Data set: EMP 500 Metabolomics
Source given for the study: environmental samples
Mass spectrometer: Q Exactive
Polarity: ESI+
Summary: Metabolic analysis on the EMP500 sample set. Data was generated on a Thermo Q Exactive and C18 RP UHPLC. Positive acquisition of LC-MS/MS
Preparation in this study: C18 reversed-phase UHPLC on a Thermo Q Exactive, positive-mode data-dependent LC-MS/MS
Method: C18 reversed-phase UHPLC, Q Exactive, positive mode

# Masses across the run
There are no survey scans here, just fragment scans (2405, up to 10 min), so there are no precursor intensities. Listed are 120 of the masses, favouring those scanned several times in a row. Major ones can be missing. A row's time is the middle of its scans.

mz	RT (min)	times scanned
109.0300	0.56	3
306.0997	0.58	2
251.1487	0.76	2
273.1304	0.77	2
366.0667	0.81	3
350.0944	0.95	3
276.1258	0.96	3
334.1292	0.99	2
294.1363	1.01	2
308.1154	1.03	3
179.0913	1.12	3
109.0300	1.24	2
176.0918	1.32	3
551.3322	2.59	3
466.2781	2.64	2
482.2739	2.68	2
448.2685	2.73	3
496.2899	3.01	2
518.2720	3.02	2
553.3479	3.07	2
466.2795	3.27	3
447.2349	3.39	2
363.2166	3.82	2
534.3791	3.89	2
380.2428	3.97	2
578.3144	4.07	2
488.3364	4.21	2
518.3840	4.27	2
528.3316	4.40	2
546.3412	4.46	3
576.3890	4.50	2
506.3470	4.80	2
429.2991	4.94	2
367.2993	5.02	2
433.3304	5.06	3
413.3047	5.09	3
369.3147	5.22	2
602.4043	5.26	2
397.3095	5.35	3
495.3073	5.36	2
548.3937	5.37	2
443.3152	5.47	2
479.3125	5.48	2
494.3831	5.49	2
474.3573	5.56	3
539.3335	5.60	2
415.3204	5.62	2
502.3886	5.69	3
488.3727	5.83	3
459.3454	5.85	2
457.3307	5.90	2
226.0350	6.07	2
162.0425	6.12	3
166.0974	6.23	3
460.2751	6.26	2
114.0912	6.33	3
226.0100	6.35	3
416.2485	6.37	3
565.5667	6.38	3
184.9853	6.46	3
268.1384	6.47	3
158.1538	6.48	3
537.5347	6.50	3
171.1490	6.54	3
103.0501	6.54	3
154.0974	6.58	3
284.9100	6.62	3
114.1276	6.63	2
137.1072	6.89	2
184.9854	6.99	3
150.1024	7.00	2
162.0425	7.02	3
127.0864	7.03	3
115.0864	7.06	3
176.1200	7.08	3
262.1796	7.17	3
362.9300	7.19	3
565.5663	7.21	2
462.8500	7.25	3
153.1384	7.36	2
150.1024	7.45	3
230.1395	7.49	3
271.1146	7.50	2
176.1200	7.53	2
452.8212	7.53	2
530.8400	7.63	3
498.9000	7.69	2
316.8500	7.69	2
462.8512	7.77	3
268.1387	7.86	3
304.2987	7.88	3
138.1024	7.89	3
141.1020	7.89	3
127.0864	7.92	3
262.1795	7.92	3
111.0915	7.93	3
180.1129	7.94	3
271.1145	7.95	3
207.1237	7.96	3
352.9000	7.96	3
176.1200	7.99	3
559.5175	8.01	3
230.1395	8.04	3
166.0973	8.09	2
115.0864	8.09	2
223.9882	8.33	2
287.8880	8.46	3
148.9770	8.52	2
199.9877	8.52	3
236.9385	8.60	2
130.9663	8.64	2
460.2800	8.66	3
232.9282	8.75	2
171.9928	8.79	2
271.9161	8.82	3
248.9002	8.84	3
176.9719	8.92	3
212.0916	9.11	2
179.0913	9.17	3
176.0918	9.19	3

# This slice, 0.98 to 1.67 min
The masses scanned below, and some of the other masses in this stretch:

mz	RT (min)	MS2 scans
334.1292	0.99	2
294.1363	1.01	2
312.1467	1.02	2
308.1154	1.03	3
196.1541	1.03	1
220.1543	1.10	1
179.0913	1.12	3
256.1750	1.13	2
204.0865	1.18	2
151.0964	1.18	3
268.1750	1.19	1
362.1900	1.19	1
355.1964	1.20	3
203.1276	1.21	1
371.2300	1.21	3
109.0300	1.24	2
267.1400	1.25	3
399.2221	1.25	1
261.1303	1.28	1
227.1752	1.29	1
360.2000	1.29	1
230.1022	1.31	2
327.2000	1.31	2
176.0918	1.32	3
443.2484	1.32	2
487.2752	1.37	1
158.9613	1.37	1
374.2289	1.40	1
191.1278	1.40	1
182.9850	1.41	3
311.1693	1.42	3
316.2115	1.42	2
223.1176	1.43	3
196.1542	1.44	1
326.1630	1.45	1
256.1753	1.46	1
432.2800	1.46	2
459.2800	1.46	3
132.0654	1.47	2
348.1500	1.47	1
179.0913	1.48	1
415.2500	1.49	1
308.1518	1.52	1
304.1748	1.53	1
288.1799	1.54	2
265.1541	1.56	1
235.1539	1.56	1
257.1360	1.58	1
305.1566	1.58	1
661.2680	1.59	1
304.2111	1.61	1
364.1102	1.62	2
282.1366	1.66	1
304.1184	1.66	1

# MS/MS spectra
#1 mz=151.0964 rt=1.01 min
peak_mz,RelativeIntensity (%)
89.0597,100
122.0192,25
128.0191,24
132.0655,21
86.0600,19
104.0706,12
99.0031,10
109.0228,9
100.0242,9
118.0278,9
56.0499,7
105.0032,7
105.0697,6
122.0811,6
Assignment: C6H15O4+; most likely C6H14O4 as [M+H]+. No structure assigned. Estimated probability 0.95.
Peak assignments:
  89.0597 C4H9O2+ (C2H6O2 lost)
Chance of each structure for C6H14O4 [M+H]+:
  Triethylene glycol, OCCOCCOCCO: 0.55
  something else: 0.45

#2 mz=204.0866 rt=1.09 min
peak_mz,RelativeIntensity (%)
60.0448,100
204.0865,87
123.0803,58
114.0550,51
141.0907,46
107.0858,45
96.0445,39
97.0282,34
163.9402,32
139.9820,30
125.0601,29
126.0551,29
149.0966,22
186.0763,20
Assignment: Composition C8H14NO5+; not identified further. Estimated probability 1.00.
Peak assignments:
  204.0865 C8H14NO5+ (precursor)
  186.0763 C8H12NO4+ (H2O lost)
  126.0551 C6H8NO2+ (C2H6O3 lost)
  125.0601 C7H9O2+ (CH5NO3 lost)
  114.0550 C5H8NO2+ (C3H6O3 lost)
  97.0282 C5H5O2+
  96.0445 C5H6NO+
  60.0448 C2H6NO+

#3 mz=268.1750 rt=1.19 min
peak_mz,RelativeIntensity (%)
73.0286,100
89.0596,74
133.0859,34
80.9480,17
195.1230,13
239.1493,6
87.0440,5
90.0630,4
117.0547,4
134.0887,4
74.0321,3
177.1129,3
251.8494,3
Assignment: C11H26NO6+; most likely C11H22O6 as [M+NH4]+. No structure assigned. Estimated probability 0.98.
Peak assignments:
  239.1493 C10H23O6+ (CH3N lost)
  195.1230 C8H19O5+ (C3H7NO lost)
  133.0859 C6H13O3+
  117.0547 C5H9O3+
  89.0596 C4H9O2+
  87.0440 C4H7O2+
  73.0286 C3H5O2+
Chance of each structure for C11H22O6 [M+NH4]+:
  CCOCCOCCOCCOCCOC=O (in silico): 0.10
  3-[2-[2-[2-(2-hydroxyethoxy)ethoxy]ethoxy]ethoxy]propanal, O=CCCOCCOCCOCCOCCO: 0.09
  2-[2-[2-[2-(oxiran-2-ylmethoxy)ethoxy]ethoxy]ethoxy]ethanol, OCCOCCOCCOCCOCC1CO1: 0.04
  something else: 0.77

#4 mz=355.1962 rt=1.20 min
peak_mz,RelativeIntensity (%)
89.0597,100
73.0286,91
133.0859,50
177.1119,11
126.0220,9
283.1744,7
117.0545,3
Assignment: C15H31O9+; most likely C15H30O9 as [M+H]+. No structure assigned. Estimated probability 0.98. Class: Carboxylic acids and derivatives.
Peak assignments:
  283.1744 C12H27O7+ (C3H4O2 lost)
  177.1119 C8H17O4+
  133.0859 C6H13O3+
  89.0597 C4H9O2+
  73.0286 C3H5O2+
Chance of each structure for C15H30O9 [M+H]+:
  O=COCCOCCOCCOCCOCCOCCOCCO (in silico): 0.22
  something else: 0.78

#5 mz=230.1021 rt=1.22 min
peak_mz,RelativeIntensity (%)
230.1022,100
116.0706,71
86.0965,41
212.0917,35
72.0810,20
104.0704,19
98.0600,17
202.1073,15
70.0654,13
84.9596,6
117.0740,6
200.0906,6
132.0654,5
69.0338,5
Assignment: Composition C10H16NO5+; not identified further. Estimated probability 0.99.
Peak assignments:
  230.1022 C10H16NO5+ (precursor)
  212.0917 C10H14NO4+ (H2O lost)
  202.1073 C9H16NO4+ (CO lost)
  132.0654 C5H10NO3+ (C5H6O2 lost)
  116.0706 C5H10NO2+
  104.0704 C4H10NO2+
  98.0600 C5H8NO+
  86.0965 C5H12N+
  72.0810 C4H10N+
  70.0654 C4H8N+
  69.0338 C4H5O+

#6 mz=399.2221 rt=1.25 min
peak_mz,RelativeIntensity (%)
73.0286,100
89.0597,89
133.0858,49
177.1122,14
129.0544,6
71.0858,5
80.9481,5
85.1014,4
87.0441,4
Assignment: C17H35O10+; most likely C17H34O10 as [M+H]+. No structure assigned. Estimated probability 0.93.
Peak assignments:
  177.1122 C8H17O4+
  133.0858 C6H13O3+
  129.0544 C6H9O3+
  89.0597 C4H9O2+
  73.0286 C3H5O2+
  71.0858 C5H11+
Chance of each structure for C17H34O10 [M+H]+:
  O=COCCOCCOCCOCCOCCOCCOCCOCCO (in silico): 0.17
  O=C(O)CCOCCOCCOCCOCCOCCOCCOCCO: 0.15
  something else: 0.68

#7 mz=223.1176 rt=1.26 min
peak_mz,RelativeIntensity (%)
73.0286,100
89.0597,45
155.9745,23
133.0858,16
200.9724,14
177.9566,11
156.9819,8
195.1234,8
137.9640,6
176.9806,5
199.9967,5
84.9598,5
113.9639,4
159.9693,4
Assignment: C9H19O6+; most likely C9H18O6 as [M+H]+. No structure assigned. Estimated probability 0.93. Class: Carboxylic acids and derivatives.
Peak assignments:
  195.1234 C8H19O5+ (CO lost)
  133.0858 C6H13O3+ (C3H6O3 lost)
  89.0597 C4H9O2+
  73.0286 C3H5O2+
Chance of each structure for C9H18O6 [M+H]+:
  2-[2-[2-(2-hydroxyethoxy)ethoxy]ethoxy]ethyl formate, O=COCCOCCOCCOCCO: 0.63
  something else: 0.37

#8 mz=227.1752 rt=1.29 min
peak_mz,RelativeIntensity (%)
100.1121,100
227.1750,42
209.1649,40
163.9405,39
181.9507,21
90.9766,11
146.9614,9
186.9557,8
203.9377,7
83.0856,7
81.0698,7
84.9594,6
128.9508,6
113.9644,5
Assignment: Best ion formula, uncertain: C12H23N2O2+. Estimated probability 0.81.
Peak assignments:
  227.1750 C12H23N2O2+ (precursor)
  209.1649 C12H21N2O+ (H2O lost)
  100.1121 C6H14N+
  83.0856 C6H11+
  81.0698 C6H9+
Chance of each structure for C12H22N2O2 [M+H]+:
  1,8-diazacyclotetradecane-2,7-dione, O=C1CCCCC(=O)NCCCCCCN1: 0.42
  something else: 0.58

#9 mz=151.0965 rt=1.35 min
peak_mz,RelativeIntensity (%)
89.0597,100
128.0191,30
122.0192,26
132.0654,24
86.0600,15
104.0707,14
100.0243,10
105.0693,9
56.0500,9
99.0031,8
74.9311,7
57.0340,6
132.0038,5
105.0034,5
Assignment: C6H15O4+; most likely C6H14O4 as [M+H]+. No structure assigned.

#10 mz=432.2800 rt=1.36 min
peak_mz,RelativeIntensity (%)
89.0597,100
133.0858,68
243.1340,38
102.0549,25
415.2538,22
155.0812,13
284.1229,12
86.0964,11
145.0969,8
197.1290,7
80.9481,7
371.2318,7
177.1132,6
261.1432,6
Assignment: Composition C18H42NO10+; not identified further. Estimated probability 1.00. Class: Organooxygen compounds.
Peak assignments:
  415.2538 C18H39O10+ (NH3 lost)
  133.0858 C6H13O3+
  89.0597 C4H9O2+

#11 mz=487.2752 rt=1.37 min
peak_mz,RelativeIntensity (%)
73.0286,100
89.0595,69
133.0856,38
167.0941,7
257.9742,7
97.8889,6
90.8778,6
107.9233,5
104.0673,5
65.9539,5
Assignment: Best ion formula, uncertain: C21H43O12+. Estimated probability 0.54.
Peak assignments:
  133.0856 C6H13O3+
  89.0595 C4H9O2+
  73.0286 C3H5O2+
Chance of each structure for C21H42O12 [M+H]+:
  O=COCCOCCOCCOCCOCCOCCOCCOCCOCCOCCO (in silico): 0.14
  something else: 0.86

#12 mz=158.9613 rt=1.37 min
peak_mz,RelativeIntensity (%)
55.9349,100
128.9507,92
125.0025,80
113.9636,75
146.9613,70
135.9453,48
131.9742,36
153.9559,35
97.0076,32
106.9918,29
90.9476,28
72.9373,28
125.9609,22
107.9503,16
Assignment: Reads as salt cluster ion. Estimated probability 0.80.

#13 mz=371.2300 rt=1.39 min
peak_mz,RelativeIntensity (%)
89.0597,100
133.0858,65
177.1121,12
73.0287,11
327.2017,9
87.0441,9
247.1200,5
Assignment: [M+H]+ of C16H34O9; probably Octaethylene glycol, OCCOCCOCCOCCOCCOCCOCCOCCO or a near isomer. Estimated probability 0.77.
Peak assignments:
  327.2017 C14H31O8+ (C2H4O lost)
  177.1121 C8H17O4+
  133.0858 C6H13O3+
  89.0597 C4H9O2+
  87.0441 C4H7O2+
  73.0287 C3H5O2+
Chance of each structure for C16H34O9 [M+H]+:
  Octaethylene glycol, OCCOCCOCCOCCOCCOCCOCCOCCO: 0.46
  something else: 0.54

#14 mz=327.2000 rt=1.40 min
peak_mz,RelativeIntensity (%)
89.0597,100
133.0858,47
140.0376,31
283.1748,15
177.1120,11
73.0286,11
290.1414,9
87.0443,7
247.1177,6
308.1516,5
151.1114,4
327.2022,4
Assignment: Likely heptaethylene glycol, OCCOCCOCCOCCOCCOCCOCCO (C14H30O8, [M+H]+). Estimated probability 0.72. Class: Organooxygen compounds.
Peak assignments:
  327.2022 C14H31O8+ (precursor)
  283.1748 C12H27O7+ (C2H4O lost)
  247.1177 C11H19O6+
  177.1120 C8H17O4+
  133.0858 C6H13O3+
  89.0597 C4H9O2+
  87.0443 C4H7O2+
  73.0286 C3H5O2+
Chance of each structure for C14H30O8 [M+H]+:
  heptaethylene glycol, OCCOCCOCCOCCOCCOCCOCCO: 0.72
  something else: 0.28

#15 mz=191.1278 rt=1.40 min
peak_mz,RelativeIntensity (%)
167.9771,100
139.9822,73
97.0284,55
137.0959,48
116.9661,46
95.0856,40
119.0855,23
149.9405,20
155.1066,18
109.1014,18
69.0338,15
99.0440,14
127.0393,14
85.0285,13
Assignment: C9H19O4+; most likely C9H18O4 as [M+H]+. No structure assigned. Some main peaks are unassigned, so the spectrum may be mixed.

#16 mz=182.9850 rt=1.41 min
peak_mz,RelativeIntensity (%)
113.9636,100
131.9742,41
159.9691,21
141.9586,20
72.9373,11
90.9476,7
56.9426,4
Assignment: Reads as inorganic or metal-containing ion. Estimated probability 0.80.

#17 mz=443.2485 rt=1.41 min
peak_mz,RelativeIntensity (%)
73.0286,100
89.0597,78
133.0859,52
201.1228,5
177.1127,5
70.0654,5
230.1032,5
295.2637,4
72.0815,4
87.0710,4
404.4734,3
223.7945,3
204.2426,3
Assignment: C19H39O11+; most likely C19H38O11 as [M+H]+. No structure assigned. Estimated probability 0.76.
Peak assignments:
  177.1127 C8H17O4+
  133.0859 C6H13O3+
  89.0597 C4H9O2+
  73.0286 C3H5O2+
Chance of each structure for C19H38O11 [M+H]+:
  O=COCCOCCOCCOCCOCCOCCOCCOCCOCCO (in silico): 0.17
  O=C(O)CCOCCOCCOCCOCCOCCOCCOCCOCCO: 0.05
  something else: 0.78

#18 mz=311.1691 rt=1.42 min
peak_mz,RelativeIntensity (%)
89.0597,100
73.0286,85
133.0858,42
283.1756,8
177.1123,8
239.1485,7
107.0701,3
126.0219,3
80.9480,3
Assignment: C13H27O8+; most likely C13H26O8 as [M+H]+. No structure assigned. Estimated probability 0.98. Class: Carboxylic acids and derivatives.
Peak assignments:
  283.1756 C12H27O7+ (CO lost)
  239.1485 C10H23O6+ (C3H4O2 lost)
  177.1123 C8H17O4+
  133.0858 C6H13O3+
  89.0597 C4H9O2+
  73.0286 C3H5O2+
Chance of each structure for C13H26O8 [M+H]+:
  O=COCCOCCOCCOCCOCCOCCO: 0.58
  O=C(O)CCOCCOCCOCCOCCOCCO: 0.03
  something else: 0.39

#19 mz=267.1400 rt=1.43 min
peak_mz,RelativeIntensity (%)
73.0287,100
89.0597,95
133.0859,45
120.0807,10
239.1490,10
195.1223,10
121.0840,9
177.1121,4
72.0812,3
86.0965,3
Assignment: Low-mass fragments fit 89.0597 C4H9O2+, 73.0287 C3H5O2+. No confident formula. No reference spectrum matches.

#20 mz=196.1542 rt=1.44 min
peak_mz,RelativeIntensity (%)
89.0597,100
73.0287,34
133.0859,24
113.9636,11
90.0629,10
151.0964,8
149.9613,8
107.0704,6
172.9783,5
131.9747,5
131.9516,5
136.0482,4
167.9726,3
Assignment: Best ion formula, uncertain: C8H22NO4+. A better scan would help confirm this. Estimated probability 0.72.
Peak assignments:
  151.0964 C6H15O4+ (C2H7N lost)
  133.0859 C6H13O3+
  107.0704 C4H11O3+ (C4H11NO lost)
  89.0597 C4H9O2+
  73.0287 C3H5O2+

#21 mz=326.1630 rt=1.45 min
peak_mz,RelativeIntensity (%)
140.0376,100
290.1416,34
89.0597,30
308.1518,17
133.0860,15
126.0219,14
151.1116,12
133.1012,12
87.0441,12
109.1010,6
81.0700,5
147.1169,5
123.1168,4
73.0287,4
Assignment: Best ion formula, uncertain: C13H28NO6S+. This ion alone may not settle the call. Estimated probability 0.78.
Peak assignments:
  308.1518 C13H26NO5S+ (H2O lost)
  290.1416 C13H24NO4S+ (2 H2O lost)
  151.1116 C10H15O+
  147.1169 C11H15+
  140.0376 C3H10NO3S+
  133.1012 C10H13+
  133.0860 C6H13O3+
  126.0219 C2H8NO3S+
  123.1168 C9H15+
  109.1010 C8H13+
  89.0597 C4H9O2+
  87.0441 C4H7O2+
  81.0700 C6H9+
  73.0287 C3H5O2+

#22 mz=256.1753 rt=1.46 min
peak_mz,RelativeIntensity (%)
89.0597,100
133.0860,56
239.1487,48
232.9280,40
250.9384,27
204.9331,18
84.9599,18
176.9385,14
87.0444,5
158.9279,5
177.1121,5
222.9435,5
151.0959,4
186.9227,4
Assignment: [M+NH4]+ of C10H22O6; probably pentaethylene glycol, OCCOCCOCCOCCOCCO or a near isomer. Estimated probability 0.78. Class: Organooxygen compounds.
Peak assignments:
  239.1487 C10H23O6+ (NH3 lost)
  177.1121 C8H17O4+
  151.0959 C6H15O4+
  133.0860 C6H13O3+
  89.0597 C4H9O2+
  87.0444 C4H7O2+
Chance of each structure for C10H22O6 [M+NH4]+:
  pentaethylene glycol, OCCOCCOCCOCCOCCO: 0.41
  something else: 0.59

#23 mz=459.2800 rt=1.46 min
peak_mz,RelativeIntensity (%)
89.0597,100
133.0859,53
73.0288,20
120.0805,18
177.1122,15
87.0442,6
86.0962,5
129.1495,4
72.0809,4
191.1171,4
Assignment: Low-mass fragments fit 133.0859 C6H13O3+, 120.0805 C8H10N+, 89.0597 C4H9O2+, 87.0442 C4H7O2+, 86.0962 C5H12N+, 73.0288 C3H5O2+. Candidate ion formulas, none certain: C21H39N4O7+, score 0.12. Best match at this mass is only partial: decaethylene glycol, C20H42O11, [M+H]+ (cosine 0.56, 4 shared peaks).

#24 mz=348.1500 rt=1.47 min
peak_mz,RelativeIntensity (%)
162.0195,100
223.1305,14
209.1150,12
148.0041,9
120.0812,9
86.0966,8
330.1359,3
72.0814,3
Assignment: Low-mass fragments fit 120.0812 C8H10N+, 86.0966 C5H12N+. No confident formula. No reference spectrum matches.

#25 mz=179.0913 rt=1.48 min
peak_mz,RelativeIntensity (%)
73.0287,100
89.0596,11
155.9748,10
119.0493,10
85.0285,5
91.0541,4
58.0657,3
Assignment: Best ion formula, uncertain: C7H15O5+. Estimated probability 0.63.
Peak assignments:
  89.0596 C4H9O2+ (C3H6O3 lost)
  85.0285 C4H5O2+
  73.0287 C3H5O2+
Chance of each structure for C7H14O5 [M+H]+:
  2-[2-(2-hydroxyethoxy)ethoxy]ethyl formate, O=COCCOCCOCCO: 0.40
  something else: 0.60

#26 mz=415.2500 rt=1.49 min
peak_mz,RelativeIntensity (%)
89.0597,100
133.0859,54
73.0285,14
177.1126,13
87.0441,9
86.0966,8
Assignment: Low-mass fragments fit 133.0859 C6H13O3+, 89.0597 C4H9O2+, 87.0441 C4H7O2+, 86.0966 C5H12N+, 73.0285 C3H5O2+. No confident formula. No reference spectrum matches.

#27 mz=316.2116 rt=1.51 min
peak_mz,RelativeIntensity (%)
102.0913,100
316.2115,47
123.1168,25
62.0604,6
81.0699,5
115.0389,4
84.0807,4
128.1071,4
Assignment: C16H30NO5+; most likely C16H29NO5 as [M+H]+. No structure assigned. Estimated probability 0.91. Class: Fatty Acyls.
Peak assignments:
  316.2115 C16H30NO5+ (precursor)
  123.1168 C9H15+
  115.0389 C5H7O3+
  102.0913 C5H12NO+
  84.0807 C5H10N+
  81.0699 C6H9+
  62.0604 C2H8NO+
Chance of each structure for C16H29NO5 [M+H]+:
  COC(=O)CCC(=O)OCCN1C(C)(C)CC(O)CC1(C)C: 0.11
  CC1(C)CC(OC(=O)CCCC(=O)O)CC(C)(C)N1CCO (in silico): 0.03
  COC(=O)CCC(=O)OC1CC(C)(C)N(CCO)C(C)(C)C1 (in silico): 0.03
  something else: 0.83

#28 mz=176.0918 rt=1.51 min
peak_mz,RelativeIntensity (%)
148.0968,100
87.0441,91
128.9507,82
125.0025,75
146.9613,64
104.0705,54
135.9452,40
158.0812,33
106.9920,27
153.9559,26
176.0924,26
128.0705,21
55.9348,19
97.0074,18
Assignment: Best ion formula, uncertain: C7H14NO4+. Some main peaks are unassigned, so the spectrum may be mixed.

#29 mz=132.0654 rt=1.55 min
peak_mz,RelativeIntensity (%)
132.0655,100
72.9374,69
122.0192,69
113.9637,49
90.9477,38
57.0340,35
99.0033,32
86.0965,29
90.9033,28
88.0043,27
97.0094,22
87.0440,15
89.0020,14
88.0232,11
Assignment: Best ion formula, uncertain: C5H10NO3+. Some main peaks are unassigned, so the spectrum may be mixed.

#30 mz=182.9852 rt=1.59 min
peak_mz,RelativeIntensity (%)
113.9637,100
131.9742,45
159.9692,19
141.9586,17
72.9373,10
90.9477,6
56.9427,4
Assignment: Reads as inorganic or metal-containing ion. Estimated probability 0.80.

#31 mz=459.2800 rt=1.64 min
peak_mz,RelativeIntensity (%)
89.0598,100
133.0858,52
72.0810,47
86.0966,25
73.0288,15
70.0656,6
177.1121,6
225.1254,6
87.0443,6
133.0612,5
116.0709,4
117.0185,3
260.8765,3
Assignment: C21H39N4O7+; most likely C21H38N4O7 as [M+H]+. No structure assigned. A better scan would help confirm this. Estimated probability 0.92.
Peak assignments:
  177.1121 C8H17O4+
  133.0858 C6H13O3+
  133.0612 C4H9N2O3+
  89.0598 C4H9O2+
  87.0443 C4H7O2+
  86.0966 C5H12N+
  73.0288 C3H5O2+
  72.0810 C4H10N+
  70.0656 C4H8N+

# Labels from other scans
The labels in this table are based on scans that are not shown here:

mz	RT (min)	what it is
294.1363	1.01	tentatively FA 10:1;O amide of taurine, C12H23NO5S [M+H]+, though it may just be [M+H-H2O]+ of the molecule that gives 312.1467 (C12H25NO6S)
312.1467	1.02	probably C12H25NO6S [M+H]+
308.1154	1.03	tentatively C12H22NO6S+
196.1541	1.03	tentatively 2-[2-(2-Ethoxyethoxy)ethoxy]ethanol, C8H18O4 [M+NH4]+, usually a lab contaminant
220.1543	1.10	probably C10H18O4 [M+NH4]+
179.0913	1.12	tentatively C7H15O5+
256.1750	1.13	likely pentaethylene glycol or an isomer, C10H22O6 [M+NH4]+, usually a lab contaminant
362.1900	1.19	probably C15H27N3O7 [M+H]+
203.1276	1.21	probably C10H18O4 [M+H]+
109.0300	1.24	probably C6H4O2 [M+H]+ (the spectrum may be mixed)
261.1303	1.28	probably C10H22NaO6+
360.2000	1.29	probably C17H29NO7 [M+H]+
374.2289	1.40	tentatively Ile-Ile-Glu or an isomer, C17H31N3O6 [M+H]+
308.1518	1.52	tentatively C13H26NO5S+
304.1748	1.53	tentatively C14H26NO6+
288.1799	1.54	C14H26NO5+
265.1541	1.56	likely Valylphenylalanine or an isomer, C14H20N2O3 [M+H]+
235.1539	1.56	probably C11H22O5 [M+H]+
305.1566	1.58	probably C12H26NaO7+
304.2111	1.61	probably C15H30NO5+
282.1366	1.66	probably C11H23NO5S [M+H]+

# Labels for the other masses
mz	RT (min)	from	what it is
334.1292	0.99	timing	probably [M+Na]+ of the molecule that gives 312.1467 (C12H25NO6S)
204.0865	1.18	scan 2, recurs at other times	C8H14NO5+ (perhaps background, or a peak's tail)
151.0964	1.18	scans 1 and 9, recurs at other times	probably C6H14O4 [M+H]+ (perhaps background, or a peak's tail)
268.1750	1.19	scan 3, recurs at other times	probably C11H22O6 [M+NH4]+ (perhaps background, or a peak's tail)
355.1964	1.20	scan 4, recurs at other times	probably C15H30O9 [M+H]+ (perhaps background, or a peak's tail)
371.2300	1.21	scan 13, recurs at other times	likely Octaethylene glycol or an isomer, C16H34O9 [M+H]+, usually a lab contaminant (perhaps background, or a peak's tail)
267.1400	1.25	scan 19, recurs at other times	unknown (perhaps background, or a peak's tail)
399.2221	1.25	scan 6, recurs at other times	probably C17H34O10 [M+H]+ (perhaps background, or a peak's tail)
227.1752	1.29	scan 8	tentatively C12H23N2O2+
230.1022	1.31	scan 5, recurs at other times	C10H16NO5+ (perhaps background, or a peak's tail)
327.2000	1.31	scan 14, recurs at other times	likely heptaethylene glycol, C14H30O8 [M+H]+, usually a lab contaminant (perhaps background, or a peak's tail)
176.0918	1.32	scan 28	tentatively C7H14NO4+ (the spectrum may be mixed)
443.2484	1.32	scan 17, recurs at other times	probably C19H38O11 [M+H]+ (perhaps background, or a peak's tail)
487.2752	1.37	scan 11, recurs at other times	tentatively C21H43O12+ (perhaps background, or a peak's tail)
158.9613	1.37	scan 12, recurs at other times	probably a salt cluster ion (perhaps background, or a peak's tail)
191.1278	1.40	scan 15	probably C9H18O4 [M+H]+ (the spectrum may be mixed)
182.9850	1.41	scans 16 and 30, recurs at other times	probably an inorganic or metal-containing ion (perhaps background, or a peak's tail)
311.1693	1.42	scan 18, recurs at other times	probably C13H26O8 [M+H]+ (perhaps background, or a peak's tail)
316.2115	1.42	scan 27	probably C16H29NO5 [M+H]+
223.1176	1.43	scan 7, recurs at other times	probably C9H18O6 [M+H]+ (perhaps background, or a peak's tail)
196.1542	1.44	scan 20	tentatively C8H22NO4+
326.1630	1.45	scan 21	tentatively C13H28NO6S+
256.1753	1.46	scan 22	likely pentaethylene glycol or an isomer, C10H22O6 [M+NH4]+, usually a lab contaminant
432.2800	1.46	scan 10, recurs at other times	C18H42NO10+ (perhaps background, or a peak's tail)
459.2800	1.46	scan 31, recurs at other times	probably C21H38N4O7 [M+H]+ (perhaps background, or a peak's tail)
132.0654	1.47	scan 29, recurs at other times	tentatively C5H10NO3+ (the spectrum may be mixed) (perhaps background, or a peak's tail)
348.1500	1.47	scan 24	unknown
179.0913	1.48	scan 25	tentatively C7H15O5+
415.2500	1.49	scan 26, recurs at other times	unknown (perhaps background, or a peak's tail)
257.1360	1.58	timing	probably [M+Na]+ of the molecule that gives 235.1539 (C11H22O5)
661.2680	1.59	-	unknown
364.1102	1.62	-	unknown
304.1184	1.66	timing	probably [M+Na]+ of the molecule that gives 282.1366 (C11H23NO5S)

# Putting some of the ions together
- At 1.02 min, 2 masses probably come from one molecule, C12H25NO6S: 312.1467 [M+H]+ and 334.1292 [M+Na]+.
- At 1.56 min, 2 masses probably come from one molecule, C11H22O5: 235.1539 [M+H]+ and 257.1360 [M+Na]+.
- At 1.66 min, 2 masses probably come from one molecule, C11H23NO5S: 282.1366 [M+H]+ and 304.1184 [M+Na]+.